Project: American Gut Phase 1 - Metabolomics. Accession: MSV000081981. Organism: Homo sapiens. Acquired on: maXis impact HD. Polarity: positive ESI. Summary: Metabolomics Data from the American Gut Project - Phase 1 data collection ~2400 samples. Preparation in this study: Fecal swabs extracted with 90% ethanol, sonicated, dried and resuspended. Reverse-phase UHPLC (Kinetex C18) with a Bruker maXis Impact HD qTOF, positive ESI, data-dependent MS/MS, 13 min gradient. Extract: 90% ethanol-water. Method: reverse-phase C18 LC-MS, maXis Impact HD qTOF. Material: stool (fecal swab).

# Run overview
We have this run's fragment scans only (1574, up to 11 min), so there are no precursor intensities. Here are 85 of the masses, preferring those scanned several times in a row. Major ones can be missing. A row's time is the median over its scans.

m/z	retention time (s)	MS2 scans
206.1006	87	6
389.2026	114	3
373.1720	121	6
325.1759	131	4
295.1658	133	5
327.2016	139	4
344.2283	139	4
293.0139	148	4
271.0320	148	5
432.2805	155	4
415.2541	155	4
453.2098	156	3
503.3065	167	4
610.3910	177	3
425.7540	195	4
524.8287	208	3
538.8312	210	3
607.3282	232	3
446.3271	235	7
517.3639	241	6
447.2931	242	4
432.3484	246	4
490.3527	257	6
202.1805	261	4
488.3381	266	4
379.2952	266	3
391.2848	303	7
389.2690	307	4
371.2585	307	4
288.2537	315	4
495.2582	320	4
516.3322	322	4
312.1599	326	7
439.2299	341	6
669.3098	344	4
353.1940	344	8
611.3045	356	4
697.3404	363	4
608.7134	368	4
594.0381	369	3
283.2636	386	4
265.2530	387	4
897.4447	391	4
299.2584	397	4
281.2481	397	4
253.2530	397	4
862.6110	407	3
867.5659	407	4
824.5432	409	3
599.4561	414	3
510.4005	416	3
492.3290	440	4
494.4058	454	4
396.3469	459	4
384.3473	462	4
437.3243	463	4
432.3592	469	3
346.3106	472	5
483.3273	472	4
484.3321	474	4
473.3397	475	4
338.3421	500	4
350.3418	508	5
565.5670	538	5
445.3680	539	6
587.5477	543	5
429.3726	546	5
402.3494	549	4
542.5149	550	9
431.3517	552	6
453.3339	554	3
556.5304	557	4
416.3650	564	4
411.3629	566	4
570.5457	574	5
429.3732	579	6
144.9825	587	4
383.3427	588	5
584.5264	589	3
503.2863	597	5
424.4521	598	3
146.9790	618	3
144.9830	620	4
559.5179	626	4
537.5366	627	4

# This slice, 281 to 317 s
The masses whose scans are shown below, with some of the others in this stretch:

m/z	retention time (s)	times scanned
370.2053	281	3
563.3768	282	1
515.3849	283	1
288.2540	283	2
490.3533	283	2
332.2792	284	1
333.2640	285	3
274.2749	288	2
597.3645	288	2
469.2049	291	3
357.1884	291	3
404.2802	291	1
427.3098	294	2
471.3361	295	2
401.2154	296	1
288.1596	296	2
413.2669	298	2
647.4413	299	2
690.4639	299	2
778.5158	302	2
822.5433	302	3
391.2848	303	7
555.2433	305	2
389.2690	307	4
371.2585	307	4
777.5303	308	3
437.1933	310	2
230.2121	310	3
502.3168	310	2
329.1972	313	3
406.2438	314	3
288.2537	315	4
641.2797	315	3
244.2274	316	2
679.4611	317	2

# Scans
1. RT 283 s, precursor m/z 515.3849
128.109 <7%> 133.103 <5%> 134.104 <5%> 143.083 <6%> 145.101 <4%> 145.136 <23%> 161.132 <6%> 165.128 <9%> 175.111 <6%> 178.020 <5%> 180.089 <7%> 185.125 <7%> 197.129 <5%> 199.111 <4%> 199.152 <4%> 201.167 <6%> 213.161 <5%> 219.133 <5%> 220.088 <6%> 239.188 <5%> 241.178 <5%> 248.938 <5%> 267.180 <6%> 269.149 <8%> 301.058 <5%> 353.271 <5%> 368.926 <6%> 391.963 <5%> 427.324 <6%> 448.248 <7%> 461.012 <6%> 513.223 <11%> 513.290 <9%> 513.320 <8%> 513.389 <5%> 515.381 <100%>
Low-mass fragments fit 165.128 C11H17O+, 161.132 C12H17+, 145.101 C11H13+.

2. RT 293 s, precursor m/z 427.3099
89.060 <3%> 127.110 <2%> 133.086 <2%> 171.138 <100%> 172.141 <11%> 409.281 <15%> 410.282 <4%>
Candidate ion formulas, none certain: C22H43N4O2S+ 0.31.

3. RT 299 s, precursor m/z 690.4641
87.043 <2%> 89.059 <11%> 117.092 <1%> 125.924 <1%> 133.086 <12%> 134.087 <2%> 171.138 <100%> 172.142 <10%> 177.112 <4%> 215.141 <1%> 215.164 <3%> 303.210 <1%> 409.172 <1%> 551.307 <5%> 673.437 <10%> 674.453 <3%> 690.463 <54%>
[M+NH4]+ of C32H64O14, probably CCCCCCCC(=O)OCCOCCOCCOCCOCCOCCOCCOCCOCCOCCOCCOCCO. Class: Fatty Acyls.
Assigned peaks: m/z 89.059 C4H9O2+ | m/z 133.086 C6H13O3+ | m/z 171.138 C10H19O2+ | m/z 673.437 C32H65O14+ loss of NH3 | m/z 690.463 C32H68NO14+ precursor
Chance of each structure for C32H64O14 [M+NH4]+: CCCCCCCC(=O)OCCOCCOCCOCCOCCOCCOCCOCCOCCOCCOCCOCCO: 0.77 | other: 0.23

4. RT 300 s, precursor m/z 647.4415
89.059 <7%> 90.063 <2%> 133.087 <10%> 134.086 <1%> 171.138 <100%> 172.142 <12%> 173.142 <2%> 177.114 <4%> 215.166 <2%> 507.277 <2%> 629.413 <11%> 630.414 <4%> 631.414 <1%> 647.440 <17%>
Low-mass fragments fit 171.138 C10H19O2+, 133.087 C6H13O3+, 89.059 C4H9O2+.

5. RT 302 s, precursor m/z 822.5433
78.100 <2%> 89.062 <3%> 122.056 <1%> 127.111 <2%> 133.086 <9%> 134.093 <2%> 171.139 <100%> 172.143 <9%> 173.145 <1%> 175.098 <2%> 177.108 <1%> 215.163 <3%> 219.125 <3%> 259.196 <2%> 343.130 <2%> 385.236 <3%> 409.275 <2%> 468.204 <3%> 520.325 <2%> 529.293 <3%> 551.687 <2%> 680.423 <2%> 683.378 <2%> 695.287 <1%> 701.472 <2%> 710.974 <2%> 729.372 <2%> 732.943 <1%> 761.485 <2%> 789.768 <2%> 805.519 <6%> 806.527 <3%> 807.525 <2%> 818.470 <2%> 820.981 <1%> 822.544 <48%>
[M+NH4]+ of C38H76O17, probably CCCCCCCC(=O)OCCOCCOCCOCCOCCOCCOCCOCCOCCOCCOCCOCCOCCOCCOCCO. Class: Fatty Acyls.
Assigned peaks: m/z 133.086 C6H13O3+ | m/z 171.139 C10H19O2+ | m/z 805.519 C38H77O17+ loss of NH3 | m/z 822.544 C38H80NO17+ precursor
Chance of each structure for C38H76O17 [M+NH4]+: CCCCCCCC(=O)OCCOCCOCCOCCOCCOCCOCCOCCOCCOCCOCCOCCOCCOCCOCCO: 0.71 | CCCCC(CC)C(=O)OCCOCCOCCOCCOCCOCCOCCOCCOCCOCCOCCOCCOCCOCCOCCO: 0.04 | other: 0.25

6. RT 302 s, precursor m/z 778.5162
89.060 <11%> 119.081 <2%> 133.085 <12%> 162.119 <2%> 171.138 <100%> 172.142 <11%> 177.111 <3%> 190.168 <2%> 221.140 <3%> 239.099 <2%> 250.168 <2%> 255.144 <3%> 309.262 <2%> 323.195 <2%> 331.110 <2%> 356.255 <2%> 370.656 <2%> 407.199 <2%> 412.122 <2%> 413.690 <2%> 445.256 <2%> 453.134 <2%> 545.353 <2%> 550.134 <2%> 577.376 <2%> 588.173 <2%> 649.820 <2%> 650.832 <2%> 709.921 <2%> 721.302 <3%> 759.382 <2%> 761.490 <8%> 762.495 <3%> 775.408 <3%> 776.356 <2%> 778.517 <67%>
[M+NH4]+ of C36H72O16; best candidate, uncertain: CCCCCCCC(=O)OCCOCCOCCOCCOCCOCCOCCOCCOCCOCCOCCOCCOCCOCCO. Class: Fatty Acyls.
Assigned peaks: m/z 89.060 C4H9O2+ | m/z 133.085 C6H13O3+ | m/z 171.138 C10H19O2+ | m/z 761.490 C36H73O16+ loss of NH3 | m/z 778.517 C36H76NO16+ precursor
Chance of each structure for C36H72O16 [M+NH4]+: CCCCCCCC(=O)OCCOCCOCCOCCOCCOCCOCCOCCOCCOCCOCCOCCOCCOCCO: 0.70 | CCCCC(CC)C(=O)OCCOCCOCCOCCOCCOCCOCCOCCOCCOCCOCCOCCOCCOCCO: 0.04 | other: 0.26

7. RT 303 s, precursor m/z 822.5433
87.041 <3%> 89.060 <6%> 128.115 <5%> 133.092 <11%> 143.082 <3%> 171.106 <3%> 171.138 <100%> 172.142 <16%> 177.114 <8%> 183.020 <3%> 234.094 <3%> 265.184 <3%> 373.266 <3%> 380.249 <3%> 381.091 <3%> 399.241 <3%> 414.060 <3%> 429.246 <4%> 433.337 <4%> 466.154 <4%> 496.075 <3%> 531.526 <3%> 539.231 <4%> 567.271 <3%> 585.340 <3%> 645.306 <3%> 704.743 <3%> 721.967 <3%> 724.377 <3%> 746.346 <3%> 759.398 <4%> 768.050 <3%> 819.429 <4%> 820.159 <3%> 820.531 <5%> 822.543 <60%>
[M+NH4]+ of C38H76O17; best candidate, uncertain: CCCCCCCC(=O)OCCOCCOCCOCCOCCOCCOCCOCCOCCOCCOCCOCCOCCOCCOCCO. Class: Fatty Acyls. This scan alone may not settle the call.
Assigned peaks: m/z 89.060 C4H9O2+ | m/z 171.138 C10H19O2+ | m/z 822.543 C38H80NO17+ precursor
Chance of each structure for C38H76O17 [M+NH4]+: CCCCCCCC(=O)OCCOCCOCCOCCOCCOCCOCCOCCOCCOCCOCCOCCOCCOCCOCCO: 0.69 | CCCCC(CC)C(=O)OCCOCCOCCOCCOCCOCCOCCOCCOCCOCCOCCOCCOCCOCCOCCO: 0.03 | other: 0.28

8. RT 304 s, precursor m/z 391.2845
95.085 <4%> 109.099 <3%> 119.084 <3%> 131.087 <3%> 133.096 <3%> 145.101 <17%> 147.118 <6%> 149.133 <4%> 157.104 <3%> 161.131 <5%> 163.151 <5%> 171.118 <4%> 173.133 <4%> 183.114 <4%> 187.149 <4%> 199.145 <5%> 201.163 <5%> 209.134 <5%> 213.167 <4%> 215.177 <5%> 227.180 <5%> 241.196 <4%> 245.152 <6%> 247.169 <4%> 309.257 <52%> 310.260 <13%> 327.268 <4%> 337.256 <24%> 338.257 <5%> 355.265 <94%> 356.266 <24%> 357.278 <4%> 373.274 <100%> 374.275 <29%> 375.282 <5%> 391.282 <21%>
[M+H]+ of C24H38O4; best candidate, uncertain: 12-Ketolithocholic acid, CC(CCC(=O)O)C1CCC2C3CCC4CC(O)CCC4(C)C3CC(=O)C12C. Class: Steroids and steroid derivatives.
Assigned peaks: m/z 145.101 C11H13+ | m/z 149.133 C11H17+ | m/z 173.133 C13H17+ | m/z 187.149 C14H19+ | m/z 201.163 C15H21+ loss of C9H18O4 | m/z 209.134 C16H17+ | m/z 227.180 C17H23+ loss of C7H16O4 | m/z 309.257 C23H33+ | m/z 327.268 C23H35O+ loss of CH2O2 + H2O | m/z 355.265 C24H35O2+ loss of 2 H2O | m/z 373.274 C24H37O3+ loss of H2O | m/z 391.282 C24H39O4+ precursor
Chance of each structure for C24H38O4 [M+H]+: 12-Ketolithocholic acid, CC(CCC(=O)O)C1CCC2C3CCC4CC(O)CCC4(C)C3CC(=O)C12C: 0.60 | CC(CCC(=O)O)C1CCC2C3CCC4CCCCC4(C)C3C(=O)C(O)C12C: 0.07 | 3beta-Hydroxy-11-oxo-5beta-cholan-24-oic Acid, CC(CCC(=O)O)C1CCC2C3CCC4CC(O)CCC4(C)C3C(=O)CC12C: 0.04 | 3a,7k-chenodeoxy-cholic-acid, CC(CCC(=O)O)C1CCC2C3C(=O)CC4CC(O)CCC4(C)C3CCC12C: 0.04 | 7beta-Hydroxy-12-oxo-5beta-cholan-24-oic Acid, CC(CCC(=O)O)C1CCC2C3C(O)CC4CCCCC4(C)C3CC(=O)C12C: 0.04 | other: 0.21

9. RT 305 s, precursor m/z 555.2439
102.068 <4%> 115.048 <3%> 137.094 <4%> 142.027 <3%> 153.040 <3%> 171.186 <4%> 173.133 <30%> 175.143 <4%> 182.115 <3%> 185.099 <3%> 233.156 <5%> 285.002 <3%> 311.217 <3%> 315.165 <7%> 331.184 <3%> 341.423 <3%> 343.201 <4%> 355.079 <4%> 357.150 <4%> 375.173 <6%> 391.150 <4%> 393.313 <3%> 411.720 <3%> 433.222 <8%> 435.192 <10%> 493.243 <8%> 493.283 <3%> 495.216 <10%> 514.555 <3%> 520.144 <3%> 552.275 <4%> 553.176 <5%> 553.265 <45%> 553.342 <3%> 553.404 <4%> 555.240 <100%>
Best ion formula, uncertain: C25H40NaO12+. This scan alone may not settle the call.

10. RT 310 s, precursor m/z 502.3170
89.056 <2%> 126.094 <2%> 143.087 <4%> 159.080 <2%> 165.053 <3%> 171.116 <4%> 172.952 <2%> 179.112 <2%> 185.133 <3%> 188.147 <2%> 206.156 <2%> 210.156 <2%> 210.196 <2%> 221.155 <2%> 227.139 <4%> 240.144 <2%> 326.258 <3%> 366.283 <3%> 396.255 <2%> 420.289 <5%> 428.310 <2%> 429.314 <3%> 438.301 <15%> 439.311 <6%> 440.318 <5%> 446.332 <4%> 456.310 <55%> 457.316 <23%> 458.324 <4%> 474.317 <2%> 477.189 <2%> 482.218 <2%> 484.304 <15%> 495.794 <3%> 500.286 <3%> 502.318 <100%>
Best ion formula, uncertain: C29H44NO6+.
Assigned peaks: m/z 159.080 C11H11O+ | m/z 171.116 C13H15+ | m/z 185.133 C14H17+ | m/z 221.155 C14H21O2+ | m/z 240.144 C9H22NO6+ | m/z 396.255 C25H34NO3+ loss of C4H10O3 | m/z 420.289 C28H38NO2+ | m/z 438.301 C28H40NO3+ loss of CH2O2 + H2O | m/z 440.318 C28H42NO3+ loss of CH2O3 | m/z 456.310 C28H42NO4+ loss of CH2O2 | m/z 458.324 C28H44NO4+ loss of CO2 | m/z 484.304 C29H42NO5+ loss of H2O | m/z 502.318 C29H44NO6+ precursor

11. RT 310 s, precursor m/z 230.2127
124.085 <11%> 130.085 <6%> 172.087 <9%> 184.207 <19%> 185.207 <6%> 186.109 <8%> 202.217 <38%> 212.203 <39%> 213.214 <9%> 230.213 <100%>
Best ion formula, uncertain: C13H28NO2+. This scan alone may not settle the call.

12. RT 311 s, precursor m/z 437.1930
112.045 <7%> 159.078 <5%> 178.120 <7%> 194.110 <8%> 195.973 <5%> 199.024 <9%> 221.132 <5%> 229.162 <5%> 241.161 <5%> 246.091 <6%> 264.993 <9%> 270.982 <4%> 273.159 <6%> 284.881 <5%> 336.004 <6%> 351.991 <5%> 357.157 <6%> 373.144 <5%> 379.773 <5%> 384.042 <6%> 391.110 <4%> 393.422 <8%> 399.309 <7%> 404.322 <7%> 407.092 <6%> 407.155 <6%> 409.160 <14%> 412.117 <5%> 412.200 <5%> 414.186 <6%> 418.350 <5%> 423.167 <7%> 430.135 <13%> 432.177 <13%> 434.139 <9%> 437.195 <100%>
Best ion formula, uncertain: C24H30NaO6+.

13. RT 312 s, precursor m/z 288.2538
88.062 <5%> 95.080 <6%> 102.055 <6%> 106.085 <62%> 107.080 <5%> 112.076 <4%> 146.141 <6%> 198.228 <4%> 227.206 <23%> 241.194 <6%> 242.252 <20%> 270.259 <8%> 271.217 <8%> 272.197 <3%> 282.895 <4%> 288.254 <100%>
Ion formula C16H34NO3+; adduct and structure open. This scan alone may not settle the call.

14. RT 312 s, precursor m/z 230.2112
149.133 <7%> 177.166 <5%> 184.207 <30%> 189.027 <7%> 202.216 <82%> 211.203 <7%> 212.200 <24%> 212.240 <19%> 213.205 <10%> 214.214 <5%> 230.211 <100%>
C13H28NO2+; most likely C13H27NO2 as [M+H]+. No structure assigned. This scan alone may not settle the call.
Assigned peaks: m/z 202.216 C12H28NO+ loss of CO | m/z 212.200 C13H26NO+ loss of H2O | m/z 230.211 C13H28NO2+ precursor

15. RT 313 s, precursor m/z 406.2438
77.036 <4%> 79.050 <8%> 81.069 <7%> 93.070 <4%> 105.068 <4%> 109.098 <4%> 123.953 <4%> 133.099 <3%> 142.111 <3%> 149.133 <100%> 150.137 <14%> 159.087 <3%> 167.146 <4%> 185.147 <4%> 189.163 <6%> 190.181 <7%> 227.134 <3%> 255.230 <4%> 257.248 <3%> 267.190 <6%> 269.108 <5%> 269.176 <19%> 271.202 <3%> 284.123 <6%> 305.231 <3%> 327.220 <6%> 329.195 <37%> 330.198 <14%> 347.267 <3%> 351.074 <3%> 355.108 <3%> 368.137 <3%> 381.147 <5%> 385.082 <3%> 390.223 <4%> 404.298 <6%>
Best ion formula, uncertain: C19H36NO8+. This scan alone may not settle the call.
Assigned peaks: m/z 81.069 C6H9+ | m/z 93.070 C7H9+ | m/z 149.133 C11H17+ | m/z 190.181 C10H24NO2+ | m/z 269.176 C15H25O4+ loss of C4H11NO4 | m/z 329.195 C17H29O6+ loss of C2H7NO2

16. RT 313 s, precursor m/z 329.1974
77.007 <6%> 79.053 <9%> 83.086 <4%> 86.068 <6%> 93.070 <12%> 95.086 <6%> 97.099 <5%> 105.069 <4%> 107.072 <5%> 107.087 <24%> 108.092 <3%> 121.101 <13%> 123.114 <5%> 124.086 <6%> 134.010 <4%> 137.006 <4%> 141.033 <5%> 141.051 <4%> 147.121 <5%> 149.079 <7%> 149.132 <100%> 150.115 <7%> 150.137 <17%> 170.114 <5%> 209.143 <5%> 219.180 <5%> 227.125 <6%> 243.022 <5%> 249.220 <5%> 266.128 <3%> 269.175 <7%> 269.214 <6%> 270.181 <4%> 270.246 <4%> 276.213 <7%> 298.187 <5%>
C17H29O6+; most likely C17H28O6 as [M+H]+. No structure assigned. This scan alone may not settle the call.
Assigned peaks: m/z 93.070 C7H9+ | m/z 95.086 C7H11+ | m/z 121.101 C9H13+ | m/z 149.132 C11H17+ loss of C6H12O6 | m/z 269.175 C15H25O4+ loss of C2H4O2

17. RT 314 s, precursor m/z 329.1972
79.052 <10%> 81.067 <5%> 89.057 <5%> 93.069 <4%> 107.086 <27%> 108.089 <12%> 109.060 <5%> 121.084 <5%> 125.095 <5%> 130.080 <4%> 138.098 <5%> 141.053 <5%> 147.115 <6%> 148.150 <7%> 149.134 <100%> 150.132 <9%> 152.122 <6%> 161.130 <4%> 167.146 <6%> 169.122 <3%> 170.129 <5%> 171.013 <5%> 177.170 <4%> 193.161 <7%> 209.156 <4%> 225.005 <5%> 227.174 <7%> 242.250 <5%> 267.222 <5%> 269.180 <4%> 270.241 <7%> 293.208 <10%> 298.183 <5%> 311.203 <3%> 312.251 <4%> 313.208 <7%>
Ion formula C17H29O6+; adduct and structure open. This scan alone may not settle the call.

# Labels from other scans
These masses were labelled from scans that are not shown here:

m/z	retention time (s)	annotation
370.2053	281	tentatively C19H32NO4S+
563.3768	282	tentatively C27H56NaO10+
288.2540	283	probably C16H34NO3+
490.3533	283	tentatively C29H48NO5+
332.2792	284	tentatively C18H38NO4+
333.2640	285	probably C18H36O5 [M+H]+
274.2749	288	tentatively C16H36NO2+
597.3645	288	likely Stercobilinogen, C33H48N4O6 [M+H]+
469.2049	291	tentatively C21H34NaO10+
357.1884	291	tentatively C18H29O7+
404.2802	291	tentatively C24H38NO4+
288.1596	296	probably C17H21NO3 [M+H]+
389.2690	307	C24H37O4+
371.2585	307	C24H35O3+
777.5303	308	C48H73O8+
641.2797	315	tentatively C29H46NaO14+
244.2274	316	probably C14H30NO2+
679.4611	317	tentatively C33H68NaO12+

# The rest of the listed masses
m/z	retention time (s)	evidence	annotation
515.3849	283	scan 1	no label
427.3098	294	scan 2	no label
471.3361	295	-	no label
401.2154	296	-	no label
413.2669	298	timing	probably [M+Na]+ of the molecule that gives 391.2848 (tentatively 12-Ketolithocholic acid)
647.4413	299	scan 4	no label
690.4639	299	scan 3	likely CCCCCCCC(=O)OCCOCCOCCOCCOCCOCCOCCOCCOCCOCCOCCOCCO, C32H64O14 [M+NH4]+, usually a lab contaminant
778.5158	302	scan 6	tentatively CCCCCCCC(=O)OCCOCCOCCOCCOCCOCCOCCOCCOCCOCCOCCOCCOCCOCCO, C36H72O16 [M+NH4]+, usually a lab contaminant
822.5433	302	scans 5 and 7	likely CCCCCCCC(=O)OCCOCCOCCOCCOCCOCCOCCOCCOCCOCCOCCOCCOCCOCCOCCO, C38H76O17 [M+NH4]+, usually a lab contaminant
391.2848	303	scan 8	tentatively 12-Ketolithocholic acid, C24H38O4 [M+H]+
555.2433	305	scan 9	tentatively C25H40NaO12+
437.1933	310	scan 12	tentatively C24H30NaO6+
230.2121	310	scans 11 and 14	probably C13H27NO2 [M+H]+
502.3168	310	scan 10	tentatively C29H44NO6+
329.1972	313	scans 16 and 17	probably C17H28O6 [M+H]+
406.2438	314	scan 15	tentatively C19H36NO8+
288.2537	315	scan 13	probably C16H34NO3+

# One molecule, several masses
- At 303 s, 2 masses probably come from one molecule, tentatively 12-Ketolithocholic acid (C24H38O4): 391.2848 [M+H]+ and 413.2669 [M+Na]+.